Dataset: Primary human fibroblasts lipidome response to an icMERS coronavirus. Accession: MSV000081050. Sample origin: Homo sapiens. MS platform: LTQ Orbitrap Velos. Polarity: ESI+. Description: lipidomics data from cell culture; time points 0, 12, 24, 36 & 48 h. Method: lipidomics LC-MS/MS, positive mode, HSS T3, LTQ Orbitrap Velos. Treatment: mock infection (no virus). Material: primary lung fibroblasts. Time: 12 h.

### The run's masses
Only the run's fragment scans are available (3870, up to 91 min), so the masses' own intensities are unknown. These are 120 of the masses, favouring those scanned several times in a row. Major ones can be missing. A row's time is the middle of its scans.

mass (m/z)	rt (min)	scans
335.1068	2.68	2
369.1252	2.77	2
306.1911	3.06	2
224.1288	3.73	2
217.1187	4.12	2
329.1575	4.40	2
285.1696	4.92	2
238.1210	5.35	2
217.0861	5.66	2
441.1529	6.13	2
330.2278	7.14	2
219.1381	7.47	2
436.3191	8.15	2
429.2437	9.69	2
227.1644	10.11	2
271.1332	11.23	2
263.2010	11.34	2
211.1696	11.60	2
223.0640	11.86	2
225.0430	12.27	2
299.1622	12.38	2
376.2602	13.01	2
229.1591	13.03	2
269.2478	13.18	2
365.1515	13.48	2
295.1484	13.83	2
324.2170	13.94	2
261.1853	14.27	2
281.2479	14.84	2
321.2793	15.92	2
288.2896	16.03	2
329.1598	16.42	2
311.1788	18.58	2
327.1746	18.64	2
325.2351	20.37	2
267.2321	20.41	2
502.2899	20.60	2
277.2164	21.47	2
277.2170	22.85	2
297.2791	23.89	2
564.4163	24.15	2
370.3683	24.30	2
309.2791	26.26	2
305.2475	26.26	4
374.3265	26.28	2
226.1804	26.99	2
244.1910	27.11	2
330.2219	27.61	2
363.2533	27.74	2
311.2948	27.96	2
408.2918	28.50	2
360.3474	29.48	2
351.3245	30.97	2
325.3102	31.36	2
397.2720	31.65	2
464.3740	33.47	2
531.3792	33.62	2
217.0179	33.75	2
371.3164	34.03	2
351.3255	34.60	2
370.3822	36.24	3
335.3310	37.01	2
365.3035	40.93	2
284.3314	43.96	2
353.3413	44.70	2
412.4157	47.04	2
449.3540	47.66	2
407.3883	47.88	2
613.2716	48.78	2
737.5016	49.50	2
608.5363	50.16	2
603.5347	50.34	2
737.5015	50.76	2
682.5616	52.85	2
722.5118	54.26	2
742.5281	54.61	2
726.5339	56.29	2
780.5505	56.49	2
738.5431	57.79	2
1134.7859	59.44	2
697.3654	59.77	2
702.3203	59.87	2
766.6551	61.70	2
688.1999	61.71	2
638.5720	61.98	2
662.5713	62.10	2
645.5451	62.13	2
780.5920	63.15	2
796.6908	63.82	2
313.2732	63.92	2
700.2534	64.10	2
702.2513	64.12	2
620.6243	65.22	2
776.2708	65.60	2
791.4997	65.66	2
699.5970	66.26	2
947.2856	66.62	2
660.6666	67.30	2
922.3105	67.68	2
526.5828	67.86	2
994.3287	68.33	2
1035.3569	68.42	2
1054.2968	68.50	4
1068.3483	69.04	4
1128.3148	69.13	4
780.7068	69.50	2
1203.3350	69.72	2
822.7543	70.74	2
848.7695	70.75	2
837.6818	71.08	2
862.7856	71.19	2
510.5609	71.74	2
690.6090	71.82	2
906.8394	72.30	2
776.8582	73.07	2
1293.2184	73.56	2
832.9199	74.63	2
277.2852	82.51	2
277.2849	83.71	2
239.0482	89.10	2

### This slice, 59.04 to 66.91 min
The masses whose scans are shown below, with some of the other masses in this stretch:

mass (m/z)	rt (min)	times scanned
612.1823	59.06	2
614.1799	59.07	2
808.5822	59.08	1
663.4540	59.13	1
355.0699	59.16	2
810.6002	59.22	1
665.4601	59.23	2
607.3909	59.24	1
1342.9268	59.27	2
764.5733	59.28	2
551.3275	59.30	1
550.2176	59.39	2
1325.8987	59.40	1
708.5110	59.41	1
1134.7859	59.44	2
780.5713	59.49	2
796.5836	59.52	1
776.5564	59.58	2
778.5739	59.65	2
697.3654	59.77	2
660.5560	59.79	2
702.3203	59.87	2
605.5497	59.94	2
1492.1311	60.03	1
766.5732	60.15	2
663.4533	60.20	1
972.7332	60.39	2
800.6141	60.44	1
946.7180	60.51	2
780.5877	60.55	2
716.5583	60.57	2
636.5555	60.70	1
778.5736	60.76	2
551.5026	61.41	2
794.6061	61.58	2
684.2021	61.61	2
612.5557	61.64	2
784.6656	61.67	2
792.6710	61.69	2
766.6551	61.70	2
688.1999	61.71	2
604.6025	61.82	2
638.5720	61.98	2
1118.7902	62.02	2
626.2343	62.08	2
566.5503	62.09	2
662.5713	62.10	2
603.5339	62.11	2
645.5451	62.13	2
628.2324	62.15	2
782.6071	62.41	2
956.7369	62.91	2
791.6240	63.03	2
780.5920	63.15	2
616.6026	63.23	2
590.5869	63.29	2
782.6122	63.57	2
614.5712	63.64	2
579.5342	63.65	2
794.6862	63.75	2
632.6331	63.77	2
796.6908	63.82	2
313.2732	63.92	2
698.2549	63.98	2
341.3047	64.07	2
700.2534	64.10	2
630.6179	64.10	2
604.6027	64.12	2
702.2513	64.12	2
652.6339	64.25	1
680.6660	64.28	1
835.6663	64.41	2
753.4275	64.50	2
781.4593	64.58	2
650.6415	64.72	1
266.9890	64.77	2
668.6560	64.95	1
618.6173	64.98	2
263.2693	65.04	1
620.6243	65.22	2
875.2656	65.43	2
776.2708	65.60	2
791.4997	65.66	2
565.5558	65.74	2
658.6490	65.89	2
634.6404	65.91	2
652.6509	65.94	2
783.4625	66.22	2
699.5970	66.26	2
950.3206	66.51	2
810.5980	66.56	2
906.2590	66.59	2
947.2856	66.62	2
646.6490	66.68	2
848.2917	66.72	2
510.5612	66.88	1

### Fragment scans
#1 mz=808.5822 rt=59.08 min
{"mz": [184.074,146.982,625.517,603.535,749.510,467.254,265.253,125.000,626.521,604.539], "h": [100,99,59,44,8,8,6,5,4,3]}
Tentative composition C44H84NNaO8P+. (p = 0.74). Likely class: Glycerophospholipids. A better scan would help confirm this.
Annotated peaks:
- m/z 146.982 C2H5NaO4P+
- m/z 265.253 C18H33O+
- m/z 467.254 C23H41NaO6P+
- m/z 749.510 C41H75NaO8P+ (loss of C3H9N)

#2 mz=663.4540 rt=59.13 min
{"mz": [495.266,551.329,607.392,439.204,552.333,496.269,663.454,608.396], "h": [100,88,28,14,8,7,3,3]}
[M+H]+ of C42H63O4P; probably Tris(2,4-di-tert-butylphenyl)phosphate, CC(C)(C)c1ccc(OP(=O)(Oc2ccc(C(C)(C)C)cc2C(C)(C)C)Oc2ccc(C(C)(C)C)cc2C(C)(C)C)c(C(C)(C)C)c1 or a near isomer. (p = 0.74). Likely class: Organic phosphoric acids and derivatives.
Structure candidates for C42H63O4P [M+H]+, most likely first:
- Tris(2,4-di-tert-butylphenyl)phosphate, CC(C)(C)c1ccc(OP(=O)(Oc2ccc(C(C)(C)C)cc2C(C)(C)C)Oc2ccc(C(C)(C)C)cc2C(C)(C)C)c(C(C)(C)C)c1, p=41%
- none of these, p=59%
Annotated peaks:
- m/z 439.204 C26H32O4P+
- m/z 495.266 C30H40O4P+ (loss of C12H24)
- m/z 551.329 C34H48O4P+ (loss of C8H16)
- m/z 607.392 C38H56O4P+ (loss of C4H8)
- m/z 663.454 C42H64O4P+ (precursor)

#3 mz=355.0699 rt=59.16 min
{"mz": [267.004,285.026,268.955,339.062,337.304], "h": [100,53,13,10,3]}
Likely siloxane background ion. A better scan would help confirm this. (p = 0.93)

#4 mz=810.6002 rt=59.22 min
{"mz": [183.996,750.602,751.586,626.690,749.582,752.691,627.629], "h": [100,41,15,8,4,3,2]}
Tentative composition C46H85NO8P+. A better scan would help confirm this.

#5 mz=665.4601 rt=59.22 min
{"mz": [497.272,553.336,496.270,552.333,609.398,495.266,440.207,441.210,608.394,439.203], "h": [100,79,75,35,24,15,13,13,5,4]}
Tentative composition C42H64O4P+. The selected precursor is its M+2 isotope peak.

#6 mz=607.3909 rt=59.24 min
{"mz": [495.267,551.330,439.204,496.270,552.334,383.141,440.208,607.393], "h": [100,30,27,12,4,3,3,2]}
C38H56O4P+; most likely C38H55O4P as [M+H]+. No structure assigned. (p = 0.87). Likely class: Organic phosphoric acids and derivatives.
Structure candidates for C38H55O4P [M+H]+, most likely first:
- CC(C)(C)c1ccc(OP(=O)(Oc2ccc(C(C)(C)C)cc2C(C)(C)C)Oc2ccc(C(C)(C)C)cc2C(C)(C)C)cc1 (in silico), p=16%
- (2-tert-butylphenyl) bis(2,4-ditert-butylphenyl) phosphate, CC(C)(C)c1ccc(OP(=O)(Oc2ccccc2C(C)(C)C)Oc2ccc(C(C)(C)C)cc2C(C)(C)C)c(C(C)(C)C)c1, p=4%
- none of these, p=80%
Annotated peaks:
- m/z 439.204 C26H32O4P+ (loss of C12H24)
- m/z 495.267 C30H40O4P+ (loss of C8H16)
- m/z 551.330 C34H48O4P+ (loss of C4H8)
- m/z 607.393 C38H56O4P+ (precursor)

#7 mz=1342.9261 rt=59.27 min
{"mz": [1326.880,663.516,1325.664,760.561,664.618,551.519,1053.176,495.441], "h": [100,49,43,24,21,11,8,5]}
Tentative composition C84H130NO8P2+. Another ion of the same compound would help confirm this. Much of the strong signal is not assigned to this ion.

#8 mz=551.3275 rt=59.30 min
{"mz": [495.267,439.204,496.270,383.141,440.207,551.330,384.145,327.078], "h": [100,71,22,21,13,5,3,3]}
C34H48O4P+; most likely C34H47O4P as [M+H]+. No structure assigned. (p = 0.74).
Structure candidates for C34H47O4P [M+H]+, most likely first:
- bis(2,4-ditert-butylphenyl) phenyl phosphate, CC(C)(C)c1ccc(OP(=O)(Oc2ccccc2)Oc2ccc(C(C)(C)C)cc2C(C)(C)C)c(C(C)(C)C)c1, p=14%
- CC(C)(C)c1ccc(OP(=O)(Oc2ccc(C(C)(C)C)cc2)Oc2ccc(C(C)(C)C)cc2C(C)(C)C)cc1 (in silico), p=3%
- none of these, p=83%
Annotated peaks:
- m/z 383.141 C22H24O4P+ (loss of C12H24)
- m/z 439.204 C26H32O4P+ (loss of C8H16)
- m/z 495.267 C30H40O4P+ (loss of C4H8)
- m/z 551.330 C34H48O4P+ (precursor)

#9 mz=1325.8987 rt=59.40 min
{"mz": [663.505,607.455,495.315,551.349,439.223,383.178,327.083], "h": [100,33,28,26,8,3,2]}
Tentative composition C84H127O8P2+. Another ion of the same compound would help confirm this. Much of the strong signal is not assigned to this ion.

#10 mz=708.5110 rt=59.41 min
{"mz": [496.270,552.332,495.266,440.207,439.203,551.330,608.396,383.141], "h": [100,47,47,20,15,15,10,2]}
Formula candidates: C37H76NO7P2+ 0.10.

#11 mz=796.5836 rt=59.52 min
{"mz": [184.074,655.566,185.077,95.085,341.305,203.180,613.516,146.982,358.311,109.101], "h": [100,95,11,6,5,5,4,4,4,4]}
The ion is C45H83NO8P+. (p = 0.99). Likely class: Glycerophospholipids.
Annotated peaks:
- m/z 95.085 C7H11+
- m/z 184.074 C5H15NO4P+
- m/z 203.180 C15H23+
- m/z 341.305 C21H41O3+
- m/z 358.311 C24H40NO+
- m/z 613.516 C40H69O4+ (loss of C5H14NO4P)
- m/z 655.566 C43H75O4+ (loss of C2H8NO4P)

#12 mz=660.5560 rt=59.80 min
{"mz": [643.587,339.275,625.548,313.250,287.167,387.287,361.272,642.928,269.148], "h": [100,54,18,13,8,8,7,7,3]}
The ion is C41H74NO5+. A better scan would help confirm this. Much of the strong signal is not assigned to this ion.

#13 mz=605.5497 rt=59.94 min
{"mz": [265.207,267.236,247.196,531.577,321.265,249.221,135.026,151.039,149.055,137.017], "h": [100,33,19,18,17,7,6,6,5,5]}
The ion is C39H73O4+. A better scan would help confirm this.

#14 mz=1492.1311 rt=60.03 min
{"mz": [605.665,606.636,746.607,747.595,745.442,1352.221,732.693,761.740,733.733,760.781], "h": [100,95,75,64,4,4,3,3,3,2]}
Tentative composition C82H161N2O16P2+. Another ion of the same compound would help confirm this. Much of the strong signal is not assigned to this ion.

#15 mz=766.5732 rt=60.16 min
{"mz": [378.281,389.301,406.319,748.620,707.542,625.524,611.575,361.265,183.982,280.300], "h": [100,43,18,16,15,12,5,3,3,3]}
Tentative composition C44H81NO7P+. (p = 0.73).
Annotated peaks:
- m/z 378.281 C26H36NO+
- m/z 611.575 C42H75O2+ (loss of C2H6NO5P)

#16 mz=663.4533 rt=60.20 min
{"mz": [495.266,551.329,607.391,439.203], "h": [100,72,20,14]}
[M+H]+ of C42H63O4P, probably Tris(2,4-di-tert-butylphenyl)phosphate, CC(C)(C)c1ccc(OP(=O)(Oc2ccc(C(C)(C)C)cc2C(C)(C)C)Oc2ccc(C(C)(C)C)cc2C(C)(C)C)c(C(C)(C)C)c1. (p = 0.80). Likely class: Organic phosphoric acids and derivatives.
Structure candidates for C42H63O4P [M+H]+, most likely first:
- Tris(2,4-di-tert-butylphenyl)phosphate, CC(C)(C)c1ccc(OP(=O)(Oc2ccc(C(C)(C)C)cc2C(C)(C)C)Oc2ccc(C(C)(C)C)cc2C(C)(C)C)c(C(C)(C)C)c1, p=80%
- tris(3,5-ditert-butylphenyl) phosphate, CC(C)(C)c1cc(OP(=O)(Oc2cc(C(C)(C)C)cc(C(C)(C)C)c2)Oc2cc(C(C)(C)C)cc(C(C)(C)C)c2)cc(C(C)(C)C)c1, p=4%
- none of these, p=16%
Annotated peaks:
- m/z 439.203 C26H32O4P+
- m/z 495.266 C30H40O4P+ (loss of C12H24)
- m/z 551.329 C34H48O4P+ (loss of C8H16)
- m/z 607.391 C38H56O4P+ (loss of C4H8)

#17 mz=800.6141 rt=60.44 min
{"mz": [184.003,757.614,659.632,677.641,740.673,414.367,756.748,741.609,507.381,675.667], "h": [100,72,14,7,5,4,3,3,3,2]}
Tentative composition C45H87NO8P+. A better scan would help confirm this. (p = 0.69).
Annotated peaks:
- m/z 659.632 C44H83O3+ (loss of CH4NO5P)
- m/z 677.641 C44H85O4+ (loss of CH2NO4P)
- m/z 757.614 C44H86O7P+ (loss of HNCO)

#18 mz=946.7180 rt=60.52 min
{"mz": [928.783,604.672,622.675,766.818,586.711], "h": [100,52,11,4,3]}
The ion is C52H100NO13+. A better scan would help confirm this. Much of the strong signal is not assigned to this ion.

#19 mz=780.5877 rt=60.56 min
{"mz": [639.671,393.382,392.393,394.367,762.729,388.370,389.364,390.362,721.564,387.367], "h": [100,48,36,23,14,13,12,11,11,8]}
The ion is C45H83NO7P+. A better scan would help confirm this. Much of the strong signal is not assigned to this ion.

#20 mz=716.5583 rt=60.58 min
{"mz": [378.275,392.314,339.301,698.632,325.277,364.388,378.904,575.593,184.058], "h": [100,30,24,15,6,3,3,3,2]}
C40H79NO7P+; most likely C40H78NO7P as [M+H]+. No structure assigned. (p = 0.92). Likely class: Glycerophospholipids. A better scan would help confirm this.
Annotated peaks:
- m/z 378.275 C19H41NO4P+
- m/z 392.314 C24H42NO3+

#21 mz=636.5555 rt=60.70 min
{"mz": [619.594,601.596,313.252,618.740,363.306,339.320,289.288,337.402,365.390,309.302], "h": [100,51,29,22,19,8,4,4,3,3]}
Tentative composition C39H74NO5+. A better scan would help confirm this. Much of the strong signal is not assigned to this ion.

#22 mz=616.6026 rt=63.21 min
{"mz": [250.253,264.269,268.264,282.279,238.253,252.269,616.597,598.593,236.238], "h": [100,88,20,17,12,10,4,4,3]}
Fragments are those of a ceramide. Mass fits Cer 41:2;O2, C41H79NO3, as [M+H-H2O]+. Only the total of carbons and double bonds is known.
Annotated peaks:
- m/z 238.253 C16H32N+
- m/z 250.253 C17H32N+
- m/z 252.269 C17H34N+
- m/z 264.269 C18H34N+
- m/z 268.264 C17H34NO+
- m/z 282.279 C18H36NO+
- m/z 616.597 C41H78NO2+ (precursor)

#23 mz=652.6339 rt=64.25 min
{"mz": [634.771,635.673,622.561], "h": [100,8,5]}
Likely inorganic or metal-containing ion. (p = 0.65)

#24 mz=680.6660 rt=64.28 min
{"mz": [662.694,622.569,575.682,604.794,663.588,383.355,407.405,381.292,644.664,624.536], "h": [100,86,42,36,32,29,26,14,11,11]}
Likely inorganic or metal-containing ion. (p = 0.65)

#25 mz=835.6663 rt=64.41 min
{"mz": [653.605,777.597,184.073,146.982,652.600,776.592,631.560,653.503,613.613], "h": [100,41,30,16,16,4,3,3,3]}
The ion is C47H93N2NaO6P+. (p = 0.98).
Annotated peaks:
- m/z 146.982 C2H5NaO4P+
- m/z 776.592 C44H84NNaO6P+ (loss of C3H9N)

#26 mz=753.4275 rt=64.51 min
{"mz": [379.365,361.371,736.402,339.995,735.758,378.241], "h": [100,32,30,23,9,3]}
Formula candidates: C40H62N2NaO10+ 0.20. Losses from the precursor: NH3 to 736.402.

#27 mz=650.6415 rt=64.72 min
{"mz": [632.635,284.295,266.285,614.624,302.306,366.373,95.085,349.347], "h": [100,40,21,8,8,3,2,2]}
A weak lead: Cer 42:1;O2, C42H83NO3, [M+H]+. (p = 0.67).
Annotated peaks:
- m/z 266.285 C18H36N+
- m/z 284.295 C18H38NO+
- m/z 302.306 C18H40NO2+
- m/z 614.624 C42H80NO+ (loss of 2 H2O)
- m/z 632.635 C42H82NO2+ (loss of H2O)

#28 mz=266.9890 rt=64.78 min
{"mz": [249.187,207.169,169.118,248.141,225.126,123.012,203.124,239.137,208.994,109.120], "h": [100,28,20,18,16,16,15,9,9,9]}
Likely inorganic or metal-containing ion. A better scan would help confirm this. (p = 0.78)

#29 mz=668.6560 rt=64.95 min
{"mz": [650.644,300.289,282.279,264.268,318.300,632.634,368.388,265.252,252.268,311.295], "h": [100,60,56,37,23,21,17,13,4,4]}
Probably Cer 42:0;O3, C42H85NO4, as [M+H]+. (p = 0.72).
Annotated peaks:
- m/z 252.268 C17H34N+
- m/z 264.268 C18H34N+
- m/z 265.252 C18H33O+
- m/z 282.279 C18H36NO+
- m/z 300.289 C18H38NO2+
- m/z 318.300 C18H40NO3+
- m/z 368.388 C24H50NO+
- m/z 632.634 C42H82NO2+ (loss of 2 H2O)
- m/z 650.644 C42H84NO3+ (loss of H2O)

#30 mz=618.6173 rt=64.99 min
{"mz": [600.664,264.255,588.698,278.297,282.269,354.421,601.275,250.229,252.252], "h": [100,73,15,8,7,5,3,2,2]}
The ion is C41H80NO2+. A better scan would help confirm this. Much of the strong signal is not assigned to this ion.

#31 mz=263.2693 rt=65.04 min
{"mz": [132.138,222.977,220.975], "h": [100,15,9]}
Tentative composition C14H35N2O2+. (p = 0.81).
Annotated peaks:
- m/z 132.138 C7H18NO+ (loss of C7H17NO)

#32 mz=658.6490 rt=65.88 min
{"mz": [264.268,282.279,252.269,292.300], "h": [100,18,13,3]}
ceramide; Cer 18:1;O2/26:1; C44H85NO3; [M+H-H2O]+.
Annotated peaks:
- m/z 252.269 C17H34N+
- m/z 264.268 C18H34N+
- m/z 282.279 C18H36NO+

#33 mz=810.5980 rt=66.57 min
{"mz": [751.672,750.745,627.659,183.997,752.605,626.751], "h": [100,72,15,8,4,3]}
Tentative composition C46H85NO8P+. Much of the strong signal is not assigned to this ion.

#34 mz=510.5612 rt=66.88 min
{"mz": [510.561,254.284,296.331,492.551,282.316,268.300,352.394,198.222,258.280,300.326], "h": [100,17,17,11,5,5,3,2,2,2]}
C34H72NO+; most likely C34H71NO as [M+H]+. No structure assigned. (p = 0.96). Likely class: Organonitrogen compounds.
Annotated peaks:
- m/z 198.222 C13H28N+
- m/z 254.284 C17H36N+
- m/z 258.280 C16H36NO+
- m/z 268.300 C18H38N+
- m/z 282.316 C19H40N+
- m/z 296.331 C20H42N+
- m/z 300.326 C19H42NO+
- m/z 352.394 C24H50N+ (loss of C10H22O)
- m/z 492.551 C34H70N+ (loss of H2O)
- m/z 510.561 C34H72NO+ (precursor)

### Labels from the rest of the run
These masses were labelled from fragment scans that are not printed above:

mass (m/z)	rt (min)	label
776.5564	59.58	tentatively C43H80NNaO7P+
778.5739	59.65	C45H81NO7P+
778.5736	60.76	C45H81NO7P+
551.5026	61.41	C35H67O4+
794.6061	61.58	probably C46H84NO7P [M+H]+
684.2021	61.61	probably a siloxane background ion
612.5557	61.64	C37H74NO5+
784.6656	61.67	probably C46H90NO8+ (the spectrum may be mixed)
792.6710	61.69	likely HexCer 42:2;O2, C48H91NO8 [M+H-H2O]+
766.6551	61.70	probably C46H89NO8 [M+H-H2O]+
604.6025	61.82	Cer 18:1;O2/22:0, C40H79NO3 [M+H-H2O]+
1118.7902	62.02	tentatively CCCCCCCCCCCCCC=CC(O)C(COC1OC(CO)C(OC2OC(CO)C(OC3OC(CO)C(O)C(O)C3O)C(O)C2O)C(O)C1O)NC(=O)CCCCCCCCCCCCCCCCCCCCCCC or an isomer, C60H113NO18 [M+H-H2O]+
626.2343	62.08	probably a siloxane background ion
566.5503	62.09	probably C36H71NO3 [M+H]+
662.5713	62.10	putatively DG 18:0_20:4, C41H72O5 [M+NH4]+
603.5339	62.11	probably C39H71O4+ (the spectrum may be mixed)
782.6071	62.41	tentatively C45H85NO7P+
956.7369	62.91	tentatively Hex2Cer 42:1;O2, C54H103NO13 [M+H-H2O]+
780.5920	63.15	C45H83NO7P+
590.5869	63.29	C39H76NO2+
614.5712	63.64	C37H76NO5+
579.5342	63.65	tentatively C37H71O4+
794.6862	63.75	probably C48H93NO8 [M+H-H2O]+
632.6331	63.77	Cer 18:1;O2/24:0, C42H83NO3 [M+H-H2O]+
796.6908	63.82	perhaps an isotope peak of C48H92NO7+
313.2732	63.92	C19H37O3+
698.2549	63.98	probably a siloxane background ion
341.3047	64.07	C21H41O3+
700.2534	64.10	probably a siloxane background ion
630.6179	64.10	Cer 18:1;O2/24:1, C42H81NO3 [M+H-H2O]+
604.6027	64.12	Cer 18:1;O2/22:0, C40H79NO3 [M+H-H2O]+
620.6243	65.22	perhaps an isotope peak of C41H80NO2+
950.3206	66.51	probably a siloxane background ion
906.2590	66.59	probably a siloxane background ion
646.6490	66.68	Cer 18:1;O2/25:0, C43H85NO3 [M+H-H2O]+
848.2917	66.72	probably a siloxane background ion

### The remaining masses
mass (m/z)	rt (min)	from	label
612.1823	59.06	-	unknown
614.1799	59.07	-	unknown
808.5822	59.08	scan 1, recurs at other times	tentatively C44H84NNaO8P+ (perhaps background, or a peak's tail)
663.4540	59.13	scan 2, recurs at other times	likely Tris(2,4-di-tert-butylphenyl)phosphate or an isomer, C42H63O4P [M+H]+, usually a lab contaminant (perhaps background, or a peak's tail)
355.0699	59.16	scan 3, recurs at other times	probably a siloxane background ion (perhaps background, or a peak's tail)
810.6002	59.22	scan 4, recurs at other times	tentatively C46H85NO8P+ (perhaps background, or a peak's tail)
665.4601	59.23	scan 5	perhaps an isotope peak of C42H64O4P+
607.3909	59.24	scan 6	probably C38H55O4P [M+H]+
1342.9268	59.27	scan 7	tentatively C84H130NO8P2+ (the spectrum may be mixed)
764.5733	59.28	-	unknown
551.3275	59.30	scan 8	probably C34H47O4P [M+H]+
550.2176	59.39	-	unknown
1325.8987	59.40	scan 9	tentatively C84H127O8P2+ (the spectrum may be mixed)
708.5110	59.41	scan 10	unknown
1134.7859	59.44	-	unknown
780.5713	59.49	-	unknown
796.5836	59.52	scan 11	C45H83NO8P+
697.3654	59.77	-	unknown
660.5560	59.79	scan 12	probably C41H74NO5+ (the spectrum may be mixed)
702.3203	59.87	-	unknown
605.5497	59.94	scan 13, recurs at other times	probably C39H73O4+ (perhaps background, or a peak's tail)
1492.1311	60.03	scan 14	tentatively C82H161N2O16P2+ (the spectrum may be mixed)
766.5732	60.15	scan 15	tentatively C44H81NO7P+
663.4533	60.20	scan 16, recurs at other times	likely Tris(2,4-di-tert-butylphenyl)phosphate, C42H63O4P [M+H]+, usually a lab contaminant (perhaps background, or a peak's tail)
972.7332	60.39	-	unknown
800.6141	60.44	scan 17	tentatively C45H87NO8P+
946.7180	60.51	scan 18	probably C52H100NO13+ (the spectrum may be mixed)
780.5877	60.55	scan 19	probably C45H83NO7P+ (the spectrum may be mixed)
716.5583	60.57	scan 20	probably C40H78NO7P [M+H]+
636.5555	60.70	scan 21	tentatively C39H74NO5+ (the spectrum may be mixed)
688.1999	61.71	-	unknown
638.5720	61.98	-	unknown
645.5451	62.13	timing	probably [M+H]+ of the molecule that gives 662.5713 (putatively DG 18:0_20:4)
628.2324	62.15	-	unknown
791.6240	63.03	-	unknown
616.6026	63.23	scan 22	Cer 41:2;O2, C41H79NO3 [M+H-H2O]+
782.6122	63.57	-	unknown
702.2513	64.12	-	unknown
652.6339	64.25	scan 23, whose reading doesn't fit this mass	unknown
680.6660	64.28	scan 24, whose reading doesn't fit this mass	unknown
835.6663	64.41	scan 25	C47H93N2NaO6P+
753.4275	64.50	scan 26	unknown
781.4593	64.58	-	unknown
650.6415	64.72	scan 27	tentatively Cer 42:1;O2, C42H83NO3 [M+H]+
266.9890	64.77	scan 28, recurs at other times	probably an inorganic or metal-containing ion (perhaps background, or a peak's tail)
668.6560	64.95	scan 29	likely Cer 42:0;O3, C42H85NO4 [M+H]+
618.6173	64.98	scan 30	probably C41H80NO2+ (the spectrum may be mixed)
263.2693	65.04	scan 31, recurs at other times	tentatively C14H35N2O2+ (perhaps background, or a peak's tail)
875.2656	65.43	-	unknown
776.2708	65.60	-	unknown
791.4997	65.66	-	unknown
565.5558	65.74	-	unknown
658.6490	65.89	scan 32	Cer 18:1;O2/26:1, C44H85NO3 [M+H-H2O]+
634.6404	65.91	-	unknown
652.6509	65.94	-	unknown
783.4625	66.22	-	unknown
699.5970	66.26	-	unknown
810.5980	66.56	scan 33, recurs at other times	tentatively C46H85NO8P+ (the spectrum may be mixed) (perhaps background, or a peak's tail)
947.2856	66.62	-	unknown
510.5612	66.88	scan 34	probably C34H71NO [M+H]+

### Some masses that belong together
- At 62.10 min, 2 masses probably come from one molecule, putatively DG 18:0_20:4 (C41H72O5): 662.5713 [M+NH4]+ and 645.5451 [M+H]+.